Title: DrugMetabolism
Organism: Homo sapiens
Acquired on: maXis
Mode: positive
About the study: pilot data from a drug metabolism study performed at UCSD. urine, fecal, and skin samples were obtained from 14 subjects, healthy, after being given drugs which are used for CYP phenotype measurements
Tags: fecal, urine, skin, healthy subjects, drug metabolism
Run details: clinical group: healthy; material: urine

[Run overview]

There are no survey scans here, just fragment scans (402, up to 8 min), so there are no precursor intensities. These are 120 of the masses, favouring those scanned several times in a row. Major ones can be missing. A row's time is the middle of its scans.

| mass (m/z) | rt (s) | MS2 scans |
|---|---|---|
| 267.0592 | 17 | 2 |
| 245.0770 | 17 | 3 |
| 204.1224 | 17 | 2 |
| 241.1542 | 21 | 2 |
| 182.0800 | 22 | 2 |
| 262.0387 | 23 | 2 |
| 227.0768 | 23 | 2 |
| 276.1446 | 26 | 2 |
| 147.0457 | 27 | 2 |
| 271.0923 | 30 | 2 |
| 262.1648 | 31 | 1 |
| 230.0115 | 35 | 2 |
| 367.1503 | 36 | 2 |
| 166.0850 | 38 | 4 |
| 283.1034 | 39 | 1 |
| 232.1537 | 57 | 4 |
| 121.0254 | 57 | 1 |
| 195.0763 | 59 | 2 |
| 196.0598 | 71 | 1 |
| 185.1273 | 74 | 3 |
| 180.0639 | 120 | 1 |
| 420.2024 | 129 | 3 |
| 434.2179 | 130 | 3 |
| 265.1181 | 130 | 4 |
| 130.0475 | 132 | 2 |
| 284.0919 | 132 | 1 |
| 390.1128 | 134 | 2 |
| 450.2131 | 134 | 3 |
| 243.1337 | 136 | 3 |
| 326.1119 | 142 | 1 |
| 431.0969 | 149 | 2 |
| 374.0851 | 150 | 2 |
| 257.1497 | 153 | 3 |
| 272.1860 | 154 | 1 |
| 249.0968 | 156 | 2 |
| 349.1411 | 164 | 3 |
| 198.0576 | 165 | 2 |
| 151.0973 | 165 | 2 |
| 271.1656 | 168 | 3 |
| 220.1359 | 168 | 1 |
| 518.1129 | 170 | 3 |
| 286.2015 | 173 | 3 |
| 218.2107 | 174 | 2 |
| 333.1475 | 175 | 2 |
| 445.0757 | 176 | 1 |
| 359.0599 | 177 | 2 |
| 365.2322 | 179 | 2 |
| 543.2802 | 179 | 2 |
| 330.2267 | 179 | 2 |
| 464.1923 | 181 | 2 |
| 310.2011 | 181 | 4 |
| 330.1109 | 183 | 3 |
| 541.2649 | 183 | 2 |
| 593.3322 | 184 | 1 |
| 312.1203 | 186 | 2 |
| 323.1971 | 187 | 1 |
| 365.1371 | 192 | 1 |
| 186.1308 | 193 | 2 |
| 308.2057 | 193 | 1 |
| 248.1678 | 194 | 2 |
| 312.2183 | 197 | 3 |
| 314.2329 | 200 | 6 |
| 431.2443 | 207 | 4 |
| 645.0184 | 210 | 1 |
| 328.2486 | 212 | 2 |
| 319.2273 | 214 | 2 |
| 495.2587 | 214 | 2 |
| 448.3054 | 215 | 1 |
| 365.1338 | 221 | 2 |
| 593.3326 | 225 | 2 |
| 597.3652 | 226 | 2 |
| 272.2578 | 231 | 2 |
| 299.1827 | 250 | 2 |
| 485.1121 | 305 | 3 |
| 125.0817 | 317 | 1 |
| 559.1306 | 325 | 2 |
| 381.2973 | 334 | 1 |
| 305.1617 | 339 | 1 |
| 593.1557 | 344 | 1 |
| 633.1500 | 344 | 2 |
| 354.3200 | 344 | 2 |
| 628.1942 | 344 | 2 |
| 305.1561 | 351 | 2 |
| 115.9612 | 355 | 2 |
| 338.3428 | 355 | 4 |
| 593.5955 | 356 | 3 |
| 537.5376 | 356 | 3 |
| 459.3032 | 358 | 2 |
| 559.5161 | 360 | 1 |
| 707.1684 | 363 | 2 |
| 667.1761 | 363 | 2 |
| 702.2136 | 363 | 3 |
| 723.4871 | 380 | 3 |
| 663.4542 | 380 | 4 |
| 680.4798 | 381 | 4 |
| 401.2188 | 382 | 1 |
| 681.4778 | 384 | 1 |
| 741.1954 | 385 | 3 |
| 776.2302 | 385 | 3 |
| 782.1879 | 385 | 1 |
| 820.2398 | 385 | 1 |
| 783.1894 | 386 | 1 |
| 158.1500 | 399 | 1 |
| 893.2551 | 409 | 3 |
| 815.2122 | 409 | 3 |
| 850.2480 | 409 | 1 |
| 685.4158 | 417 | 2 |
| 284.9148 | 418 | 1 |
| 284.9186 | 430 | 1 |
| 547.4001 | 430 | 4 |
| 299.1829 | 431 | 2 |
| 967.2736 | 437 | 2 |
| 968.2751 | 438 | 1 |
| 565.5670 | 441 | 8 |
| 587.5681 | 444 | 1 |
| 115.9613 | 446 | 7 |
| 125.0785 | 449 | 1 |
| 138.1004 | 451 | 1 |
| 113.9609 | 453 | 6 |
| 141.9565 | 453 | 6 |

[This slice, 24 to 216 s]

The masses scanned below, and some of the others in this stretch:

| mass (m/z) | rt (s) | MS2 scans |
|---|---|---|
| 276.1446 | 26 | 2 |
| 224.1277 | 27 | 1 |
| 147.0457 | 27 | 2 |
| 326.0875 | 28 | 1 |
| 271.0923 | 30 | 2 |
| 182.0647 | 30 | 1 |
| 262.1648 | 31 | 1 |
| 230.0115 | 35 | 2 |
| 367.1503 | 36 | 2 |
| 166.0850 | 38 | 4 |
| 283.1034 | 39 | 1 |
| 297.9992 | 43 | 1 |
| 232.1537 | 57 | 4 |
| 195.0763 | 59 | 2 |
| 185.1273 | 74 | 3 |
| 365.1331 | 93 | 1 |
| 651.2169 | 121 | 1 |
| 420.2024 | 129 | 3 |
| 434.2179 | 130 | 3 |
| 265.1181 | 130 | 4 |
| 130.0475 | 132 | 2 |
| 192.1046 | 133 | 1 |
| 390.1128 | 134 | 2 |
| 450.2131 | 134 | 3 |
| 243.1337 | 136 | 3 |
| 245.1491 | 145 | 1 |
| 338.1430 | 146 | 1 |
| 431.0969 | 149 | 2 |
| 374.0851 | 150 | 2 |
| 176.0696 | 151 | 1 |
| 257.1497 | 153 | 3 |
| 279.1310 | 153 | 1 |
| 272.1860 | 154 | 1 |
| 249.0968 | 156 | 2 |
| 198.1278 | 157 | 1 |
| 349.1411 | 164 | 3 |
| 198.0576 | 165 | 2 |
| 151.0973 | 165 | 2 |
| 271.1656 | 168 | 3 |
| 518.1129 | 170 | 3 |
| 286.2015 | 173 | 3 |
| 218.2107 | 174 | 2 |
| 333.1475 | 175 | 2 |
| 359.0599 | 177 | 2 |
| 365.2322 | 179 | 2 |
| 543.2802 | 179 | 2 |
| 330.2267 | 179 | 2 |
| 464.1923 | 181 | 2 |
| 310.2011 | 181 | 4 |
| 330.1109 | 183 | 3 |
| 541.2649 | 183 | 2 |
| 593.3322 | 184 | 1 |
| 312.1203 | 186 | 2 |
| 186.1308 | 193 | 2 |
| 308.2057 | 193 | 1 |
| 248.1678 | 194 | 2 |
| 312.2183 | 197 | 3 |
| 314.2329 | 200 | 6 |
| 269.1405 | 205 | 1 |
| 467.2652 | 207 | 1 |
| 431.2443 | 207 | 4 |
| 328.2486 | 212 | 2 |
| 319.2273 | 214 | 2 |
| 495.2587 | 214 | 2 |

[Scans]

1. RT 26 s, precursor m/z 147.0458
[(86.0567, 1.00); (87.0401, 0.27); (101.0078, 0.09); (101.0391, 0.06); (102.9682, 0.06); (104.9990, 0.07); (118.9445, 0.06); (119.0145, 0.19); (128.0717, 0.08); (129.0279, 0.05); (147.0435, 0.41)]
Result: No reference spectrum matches. No confident formula. Neutral losses: C2H4 to 119.0145.

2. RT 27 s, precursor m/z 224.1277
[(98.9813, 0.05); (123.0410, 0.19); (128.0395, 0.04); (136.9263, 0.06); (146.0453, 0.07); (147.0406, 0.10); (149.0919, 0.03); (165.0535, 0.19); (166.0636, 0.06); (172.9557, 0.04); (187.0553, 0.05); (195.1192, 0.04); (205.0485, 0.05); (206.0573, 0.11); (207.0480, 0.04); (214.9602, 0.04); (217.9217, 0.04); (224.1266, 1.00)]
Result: Composition C12H18NO3+; not identified further. A better scan would help confirm this.

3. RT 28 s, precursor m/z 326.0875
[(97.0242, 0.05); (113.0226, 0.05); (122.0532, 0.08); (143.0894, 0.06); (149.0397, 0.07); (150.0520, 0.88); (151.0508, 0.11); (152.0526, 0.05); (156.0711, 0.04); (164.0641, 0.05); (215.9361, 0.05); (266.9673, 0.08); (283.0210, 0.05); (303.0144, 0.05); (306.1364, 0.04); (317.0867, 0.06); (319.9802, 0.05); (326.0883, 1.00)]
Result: Composition C14H16NO8+; not identified further. Class: Organooxygen compounds. A better scan would help confirm this.
Peak formulas, by exact mass: 326.0883 C14H16NO8+ precursor; 113.0226 C5H5O3+

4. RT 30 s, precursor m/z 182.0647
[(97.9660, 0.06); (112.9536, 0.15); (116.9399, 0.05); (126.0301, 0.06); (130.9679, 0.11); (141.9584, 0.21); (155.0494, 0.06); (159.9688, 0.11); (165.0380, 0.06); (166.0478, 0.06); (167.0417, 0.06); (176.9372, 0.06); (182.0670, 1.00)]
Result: Best ion formula, uncertain: C5H12NO6+. Possibly formed in the source.

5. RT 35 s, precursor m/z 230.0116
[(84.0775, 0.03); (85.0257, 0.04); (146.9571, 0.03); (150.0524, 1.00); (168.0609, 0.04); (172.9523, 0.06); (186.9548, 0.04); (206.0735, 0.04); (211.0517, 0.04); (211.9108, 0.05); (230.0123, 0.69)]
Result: Best ion formula, uncertain: C8H8NO5S+. A better scan would help confirm this.

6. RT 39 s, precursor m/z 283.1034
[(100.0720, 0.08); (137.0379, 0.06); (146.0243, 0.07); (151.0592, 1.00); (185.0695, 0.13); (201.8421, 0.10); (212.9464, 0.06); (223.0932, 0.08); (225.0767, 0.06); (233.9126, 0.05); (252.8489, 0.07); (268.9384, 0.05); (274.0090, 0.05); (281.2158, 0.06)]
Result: Composition C11H15N4O5+; not identified further. A better scan would help confirm this.

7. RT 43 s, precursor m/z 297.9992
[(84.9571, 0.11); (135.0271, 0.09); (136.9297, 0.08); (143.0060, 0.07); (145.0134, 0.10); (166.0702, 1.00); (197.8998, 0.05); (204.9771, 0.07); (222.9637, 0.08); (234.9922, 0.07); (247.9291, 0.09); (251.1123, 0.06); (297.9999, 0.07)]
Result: Best ion formula, uncertain: C9H9NNaO7S+. This ion alone may not settle the call. Some main peaks are unassigned, so the spectrum may be mixed.

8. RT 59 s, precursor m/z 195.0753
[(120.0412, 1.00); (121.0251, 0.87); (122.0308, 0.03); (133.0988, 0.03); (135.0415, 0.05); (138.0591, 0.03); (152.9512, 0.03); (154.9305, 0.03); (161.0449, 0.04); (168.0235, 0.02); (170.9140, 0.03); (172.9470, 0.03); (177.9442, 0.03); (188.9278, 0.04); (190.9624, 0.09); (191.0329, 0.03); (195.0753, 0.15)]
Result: Composition C9H11N2O3+; not identified further. A better scan would help confirm this. Some main peaks are unassigned, so the spectrum may be mixed.

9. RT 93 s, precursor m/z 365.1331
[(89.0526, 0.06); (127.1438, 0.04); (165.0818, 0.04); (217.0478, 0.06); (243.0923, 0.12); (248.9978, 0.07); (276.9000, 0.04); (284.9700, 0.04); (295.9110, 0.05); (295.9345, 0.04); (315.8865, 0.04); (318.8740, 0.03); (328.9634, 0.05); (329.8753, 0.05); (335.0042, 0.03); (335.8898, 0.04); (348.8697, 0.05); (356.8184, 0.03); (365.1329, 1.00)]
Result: Composition C20H22NaO5+; not identified further. This ion alone may not settle the call.

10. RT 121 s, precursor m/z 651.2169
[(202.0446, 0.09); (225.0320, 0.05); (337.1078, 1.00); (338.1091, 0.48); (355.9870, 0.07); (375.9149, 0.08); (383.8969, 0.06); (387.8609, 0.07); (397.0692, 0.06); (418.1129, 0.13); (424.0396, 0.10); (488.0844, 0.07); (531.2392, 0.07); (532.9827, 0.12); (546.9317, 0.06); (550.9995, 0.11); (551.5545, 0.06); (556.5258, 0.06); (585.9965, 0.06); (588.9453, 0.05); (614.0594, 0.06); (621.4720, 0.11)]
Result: Composition C36H36NaO10+; not identified further. A better scan would help confirm this.
Peak formulas, by exact mass: 531.2392 C32H35O7+

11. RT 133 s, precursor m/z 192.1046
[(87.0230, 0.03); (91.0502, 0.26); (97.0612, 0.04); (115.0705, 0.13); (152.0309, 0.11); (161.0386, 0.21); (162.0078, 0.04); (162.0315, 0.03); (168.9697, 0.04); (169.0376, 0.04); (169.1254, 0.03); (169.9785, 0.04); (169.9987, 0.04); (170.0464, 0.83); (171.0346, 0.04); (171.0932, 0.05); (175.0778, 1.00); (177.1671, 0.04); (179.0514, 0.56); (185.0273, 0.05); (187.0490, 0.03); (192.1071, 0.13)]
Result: Best ion formula, uncertain: C8H18NO2S+. Some main peaks are unassigned, so the spectrum may be mixed.

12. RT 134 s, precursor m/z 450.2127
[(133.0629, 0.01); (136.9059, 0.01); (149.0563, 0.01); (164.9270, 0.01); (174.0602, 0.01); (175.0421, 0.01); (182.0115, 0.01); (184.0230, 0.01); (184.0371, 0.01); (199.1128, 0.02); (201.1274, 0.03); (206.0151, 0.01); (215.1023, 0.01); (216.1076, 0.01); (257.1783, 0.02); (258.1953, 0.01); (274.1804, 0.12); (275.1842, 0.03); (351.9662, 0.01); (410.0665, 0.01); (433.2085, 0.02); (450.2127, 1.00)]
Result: Ion C23H32NO8+, likely [M+H]+ of C23H31NO8; structure open. A better scan would help confirm this.
Peak formulas, by exact mass: 450.2127 C23H32NO8+ precursor; 274.1804 C17H24NO2+; 201.1274 C14H17O+; 199.1128 C14H15O+; 184.0371 C11H6NO2+; 184.0230 C7H6NO5+; 133.0629 C9H9O+
Possible structures for C23H31NO8 [M+H]+ (probability): C[N+]1([O-])CCC23CCCCC2C1Cc1ccc(OC2OC(C(=O)O)C(O)C(O)C2O)cc13 (in silico), p=0.08; CN1CCC23CCCCC2C1C(O)c1ccc(OC2OC(C(=O)O)C(O)C(O)C2O)cc13, p=0.08; something else, p=0.84

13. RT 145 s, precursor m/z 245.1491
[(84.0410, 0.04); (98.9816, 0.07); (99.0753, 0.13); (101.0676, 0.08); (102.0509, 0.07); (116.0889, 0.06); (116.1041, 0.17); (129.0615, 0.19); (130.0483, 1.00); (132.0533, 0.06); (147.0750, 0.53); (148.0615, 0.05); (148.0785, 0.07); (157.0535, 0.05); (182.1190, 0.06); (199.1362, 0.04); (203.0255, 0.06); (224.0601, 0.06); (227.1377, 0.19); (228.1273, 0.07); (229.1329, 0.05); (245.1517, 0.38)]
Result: Likely hexanoylglutamine, CCCCCC(=O)NC(CCC(N)=O)C(=O)O or a close isomer (C11H20N2O4, [M+H]+). Class: Carboxylic acids and derivatives.
Peak formulas, by exact mass: 227.1377 C11H19N2O3+; 148.0615 C5H10NO4+; 147.0750 C5H11N2O3+; 130.0483 C5H8NO3+
Possible structures for C11H20N2O4 [M+H]+ (probability): hexanoylglutamine, CCCCCC(=O)NC(CCC(N)=O)C(=O)O, p=0.34; isocaproylglutamine, CC(C)CCC(=O)NC(CCC(N)=O)C(=O)O, p=0.07; something else, p=0.59

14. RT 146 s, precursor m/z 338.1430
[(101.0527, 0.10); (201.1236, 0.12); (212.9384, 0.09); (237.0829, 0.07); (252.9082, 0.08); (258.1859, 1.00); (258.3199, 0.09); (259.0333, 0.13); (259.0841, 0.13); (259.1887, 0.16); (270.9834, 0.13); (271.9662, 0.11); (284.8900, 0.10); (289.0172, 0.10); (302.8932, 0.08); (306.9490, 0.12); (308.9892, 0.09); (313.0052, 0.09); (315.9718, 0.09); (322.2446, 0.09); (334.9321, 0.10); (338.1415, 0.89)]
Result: Ion C17H24NO4S+, likely [M+H]+ of C17H23NO4S; structure open. A better scan would help confirm this.
Peak formulas, by exact mass: 338.1415 C17H24NO4S+ precursor; 258.1859 C17H24NO+
Possible structures for C17H23NO4S [M+H]+ (probability): CN1CCC23CCCCC2C1Cc1ccc(OS(=O)(=O)O)cc13 (in silico), p=0.13; something else, p=0.87

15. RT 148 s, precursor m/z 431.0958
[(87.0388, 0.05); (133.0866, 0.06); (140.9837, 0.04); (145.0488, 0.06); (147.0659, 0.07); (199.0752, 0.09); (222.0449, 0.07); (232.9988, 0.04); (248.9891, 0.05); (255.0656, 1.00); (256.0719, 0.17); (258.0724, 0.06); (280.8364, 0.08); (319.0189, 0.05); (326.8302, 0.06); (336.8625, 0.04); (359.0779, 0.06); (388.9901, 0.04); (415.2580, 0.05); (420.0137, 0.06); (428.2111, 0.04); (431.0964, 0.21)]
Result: Ion C21H19O10+, likely [M+H]+ of C21H18O10; structure open. Class: Isoflavonoids. A better scan would help confirm this.
Peak formulas, by exact mass: 431.0964 C21H19O10+ precursor; 359.0779 C18H15O8+; 255.0656 C15H11O4+; 248.9891 C7H5O10+; 199.0752 C13H11O2+; 147.0659 C6H11O4+; 145.0488 C6H9O4+
Possible structures for C21H18O10 [M+H]+ (probability): daidzein-7-o-glucuronide, O=C(O)C1OC(Oc2ccc3c(=O)c(-c4ccc(O)cc4)coc3c2)C(O)C(O)C1O, p=0.39; Daidzein 4'-O-glucuronide, O=C(O)C1OC(Oc2ccc(-c3coc4cc(O)ccc4c3=O)cc2)C(O)C(O)C1O, p=0.05; something else, p=0.56

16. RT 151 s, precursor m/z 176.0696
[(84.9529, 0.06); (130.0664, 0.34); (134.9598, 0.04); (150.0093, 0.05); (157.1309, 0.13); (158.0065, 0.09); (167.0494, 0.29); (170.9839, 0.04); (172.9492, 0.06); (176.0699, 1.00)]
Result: Composition C10H10NO2+; not identified further. A better scan would help confirm this.

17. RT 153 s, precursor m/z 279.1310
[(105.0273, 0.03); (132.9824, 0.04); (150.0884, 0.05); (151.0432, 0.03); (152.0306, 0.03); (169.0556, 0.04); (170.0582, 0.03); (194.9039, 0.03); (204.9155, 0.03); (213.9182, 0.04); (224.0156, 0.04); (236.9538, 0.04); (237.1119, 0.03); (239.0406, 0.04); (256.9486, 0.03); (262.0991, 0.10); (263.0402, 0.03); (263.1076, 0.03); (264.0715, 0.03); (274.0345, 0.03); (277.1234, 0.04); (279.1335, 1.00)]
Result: Best ion formula, uncertain: C12H20N2NaO4+. This ion alone may not settle the call.

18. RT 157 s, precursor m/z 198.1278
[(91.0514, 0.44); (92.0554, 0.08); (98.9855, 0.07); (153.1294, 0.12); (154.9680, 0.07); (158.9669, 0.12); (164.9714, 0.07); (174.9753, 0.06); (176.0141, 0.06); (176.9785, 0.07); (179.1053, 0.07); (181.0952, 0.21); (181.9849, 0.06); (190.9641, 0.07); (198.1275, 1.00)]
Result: Best ion formula, uncertain: C14H16N+.

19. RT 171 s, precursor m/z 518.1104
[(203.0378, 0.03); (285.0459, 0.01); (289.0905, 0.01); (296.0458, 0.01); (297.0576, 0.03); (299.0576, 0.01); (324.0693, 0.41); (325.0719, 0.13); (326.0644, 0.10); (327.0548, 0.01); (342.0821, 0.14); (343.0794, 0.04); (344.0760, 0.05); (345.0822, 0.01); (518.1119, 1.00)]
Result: Tentatively 1-hydroxymidazolam beta-glucuronide, O=C(O)C1OC(OCc2ncc3n2-c2ccc(Cl)cc2C(c2ccccc2F)=NC3)C(O)C(O)C1O or a related isomer (C24H21ClFN3O7, [M+H]+). Class: Benzodiazepines.
Peak formulas, by exact mass: 518.1119 C24H22ClFN3O7+ precursor; 324.0693 C18H12ClFN3+

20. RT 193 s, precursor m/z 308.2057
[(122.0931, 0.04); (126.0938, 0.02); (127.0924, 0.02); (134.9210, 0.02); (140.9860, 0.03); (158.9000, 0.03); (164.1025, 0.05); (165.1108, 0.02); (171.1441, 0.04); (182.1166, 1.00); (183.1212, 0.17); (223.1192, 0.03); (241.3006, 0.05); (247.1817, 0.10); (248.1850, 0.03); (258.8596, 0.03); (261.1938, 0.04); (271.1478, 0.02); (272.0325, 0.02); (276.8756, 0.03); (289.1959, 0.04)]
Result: Best ion formula, uncertain: C17H27N2O3+. The selected precursor is its M+1 isotope peak.

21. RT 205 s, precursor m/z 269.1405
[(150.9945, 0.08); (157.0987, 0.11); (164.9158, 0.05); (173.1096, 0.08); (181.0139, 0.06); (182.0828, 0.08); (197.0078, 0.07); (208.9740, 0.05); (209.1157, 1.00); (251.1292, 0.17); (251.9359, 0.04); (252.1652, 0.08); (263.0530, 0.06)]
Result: Best ion formula, uncertain: C14H21O5+. This ion alone may not settle the call.
Peak formulas, by exact mass: 251.1292 C14H19O4+; 209.1157 C12H17O3+

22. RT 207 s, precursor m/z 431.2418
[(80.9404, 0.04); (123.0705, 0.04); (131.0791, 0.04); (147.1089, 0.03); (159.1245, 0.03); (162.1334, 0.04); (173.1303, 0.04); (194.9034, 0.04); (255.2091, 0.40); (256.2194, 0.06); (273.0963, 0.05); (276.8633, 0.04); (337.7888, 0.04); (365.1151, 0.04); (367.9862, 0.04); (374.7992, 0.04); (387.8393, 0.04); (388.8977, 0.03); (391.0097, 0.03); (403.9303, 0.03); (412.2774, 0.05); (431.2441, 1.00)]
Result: Composition C25H35O6+; not identified further. Class: Steroids and steroid derivatives. A better scan would help confirm this.
Peak formulas, by exact mass: 431.2441 C25H35O6+ precursor; 255.2091 C19H27+; 173.1303 C13H17+

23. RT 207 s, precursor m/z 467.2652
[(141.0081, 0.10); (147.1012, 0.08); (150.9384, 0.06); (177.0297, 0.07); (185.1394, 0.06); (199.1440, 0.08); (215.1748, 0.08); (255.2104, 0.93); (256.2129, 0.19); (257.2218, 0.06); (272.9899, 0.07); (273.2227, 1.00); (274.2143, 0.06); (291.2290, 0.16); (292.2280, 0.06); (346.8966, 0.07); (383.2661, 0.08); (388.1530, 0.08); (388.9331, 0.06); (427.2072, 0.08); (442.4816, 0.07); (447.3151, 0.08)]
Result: Tentatively Androsterone glucuronide, CC12CCC3C(CCC4CC(OC5OC(C(=O)O)C(O)C(O)C5O)CCC43C)C1CCC2=O or a related isomer (C25H38O8, [M+H]+). This ion alone may not settle the call.
Peak formulas, by exact mass: 291.2290 C19H31O2+; 273.2227 C19H29O+; 255.2104 C19H27+; 147.1012 C7H15O3+

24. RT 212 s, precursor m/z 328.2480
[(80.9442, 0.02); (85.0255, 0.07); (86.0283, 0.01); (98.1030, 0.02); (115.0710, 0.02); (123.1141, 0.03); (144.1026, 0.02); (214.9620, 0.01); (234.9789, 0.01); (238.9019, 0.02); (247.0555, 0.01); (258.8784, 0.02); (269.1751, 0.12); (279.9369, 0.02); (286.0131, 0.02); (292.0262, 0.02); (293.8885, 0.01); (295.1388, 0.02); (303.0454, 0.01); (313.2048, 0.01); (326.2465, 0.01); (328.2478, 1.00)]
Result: A weak lead: CAR 11:1, C18H33NO4, [M+H]+.

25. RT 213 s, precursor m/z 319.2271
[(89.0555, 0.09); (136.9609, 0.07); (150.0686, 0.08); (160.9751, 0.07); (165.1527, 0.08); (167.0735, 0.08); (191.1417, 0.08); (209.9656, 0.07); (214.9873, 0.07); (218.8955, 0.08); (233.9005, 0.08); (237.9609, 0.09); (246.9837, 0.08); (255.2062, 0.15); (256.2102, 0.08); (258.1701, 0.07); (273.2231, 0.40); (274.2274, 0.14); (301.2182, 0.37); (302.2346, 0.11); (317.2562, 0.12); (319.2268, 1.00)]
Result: Composition C20H31O3+; not identified further.

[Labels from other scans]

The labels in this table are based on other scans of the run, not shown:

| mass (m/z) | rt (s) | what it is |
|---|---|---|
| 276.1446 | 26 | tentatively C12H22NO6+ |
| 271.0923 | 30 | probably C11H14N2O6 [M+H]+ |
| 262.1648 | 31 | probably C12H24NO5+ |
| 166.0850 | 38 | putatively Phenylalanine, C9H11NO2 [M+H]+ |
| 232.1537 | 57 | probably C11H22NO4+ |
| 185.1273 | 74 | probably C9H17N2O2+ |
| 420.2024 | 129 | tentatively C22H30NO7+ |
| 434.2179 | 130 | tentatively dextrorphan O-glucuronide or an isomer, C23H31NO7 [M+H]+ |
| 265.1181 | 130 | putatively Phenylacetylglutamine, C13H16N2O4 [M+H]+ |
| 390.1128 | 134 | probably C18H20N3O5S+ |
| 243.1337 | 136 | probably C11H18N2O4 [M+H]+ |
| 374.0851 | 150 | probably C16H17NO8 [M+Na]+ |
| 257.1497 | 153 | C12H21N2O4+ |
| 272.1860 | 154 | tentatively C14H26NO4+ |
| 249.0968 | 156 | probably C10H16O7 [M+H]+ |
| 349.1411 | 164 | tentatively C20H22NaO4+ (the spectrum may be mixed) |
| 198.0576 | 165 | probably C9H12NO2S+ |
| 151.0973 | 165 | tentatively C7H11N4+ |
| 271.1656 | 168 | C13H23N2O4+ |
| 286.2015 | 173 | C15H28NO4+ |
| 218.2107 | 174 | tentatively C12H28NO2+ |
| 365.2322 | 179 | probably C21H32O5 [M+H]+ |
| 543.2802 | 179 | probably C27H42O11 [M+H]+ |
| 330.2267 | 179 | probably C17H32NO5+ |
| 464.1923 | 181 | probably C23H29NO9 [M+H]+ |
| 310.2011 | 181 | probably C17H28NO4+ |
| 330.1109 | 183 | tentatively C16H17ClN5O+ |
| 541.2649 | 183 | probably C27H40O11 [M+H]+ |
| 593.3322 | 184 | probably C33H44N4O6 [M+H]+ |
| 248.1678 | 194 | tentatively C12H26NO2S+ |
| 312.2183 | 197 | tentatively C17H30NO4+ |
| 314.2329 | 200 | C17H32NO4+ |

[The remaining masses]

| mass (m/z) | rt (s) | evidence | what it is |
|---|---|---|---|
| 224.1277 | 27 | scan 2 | probably C12H18NO3+ |
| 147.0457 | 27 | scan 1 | unlabelled |
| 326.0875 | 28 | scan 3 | probably C14H16NO8+ |
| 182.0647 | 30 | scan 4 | tentatively C5H12NO6+ |
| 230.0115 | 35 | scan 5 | tentatively C8H8NO5S+ |
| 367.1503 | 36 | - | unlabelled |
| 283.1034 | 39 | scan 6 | probably C11H15N4O5+ |
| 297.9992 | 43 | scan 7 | tentatively C9H9NNaO7S+ (the spectrum may be mixed) |
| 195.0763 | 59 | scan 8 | probably C9H11N2O3+ (the spectrum may be mixed) |
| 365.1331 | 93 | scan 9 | probably C20H22NaO5+ |
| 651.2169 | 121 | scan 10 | probably C36H36NaO10+ |
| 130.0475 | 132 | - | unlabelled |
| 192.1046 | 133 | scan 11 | tentatively C8H18NO2S+ (the spectrum may be mixed) |
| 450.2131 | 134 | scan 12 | probably C23H31NO8 [M+H]+ |
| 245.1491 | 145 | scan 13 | likely hexanoylglutamine or an isomer, C11H20N2O4 [M+H]+ |
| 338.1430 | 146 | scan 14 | probably C17H23NO4S [M+H]+ |
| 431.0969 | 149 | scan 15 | probably C21H18O10 [M+H]+ |
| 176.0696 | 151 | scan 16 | probably C10H10NO2+ |
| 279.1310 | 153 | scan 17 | tentatively C12H20N2NaO4+ |
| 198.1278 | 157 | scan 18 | tentatively C14H16N+ |
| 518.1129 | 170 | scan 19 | tentatively 1-hydroxymidazolam beta-glucuronide or an isomer, C24H21ClFN3O7 [M+H]+ |
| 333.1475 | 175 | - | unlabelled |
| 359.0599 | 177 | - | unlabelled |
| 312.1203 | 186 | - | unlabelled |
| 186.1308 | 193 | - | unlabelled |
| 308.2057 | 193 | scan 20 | perhaps an isotope peak of C17H27N2O3+ |
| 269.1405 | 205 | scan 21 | tentatively C14H21O5+ |
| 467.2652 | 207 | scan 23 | tentatively Androsterone glucuronide or an isomer, C25H38O8 [M+H]+ |
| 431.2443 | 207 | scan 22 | probably C25H35O6+ |
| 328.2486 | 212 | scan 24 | tentatively CAR 11:1, C18H33NO4 [M+H]+ |
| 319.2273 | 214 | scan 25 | probably C20H31O3+ |
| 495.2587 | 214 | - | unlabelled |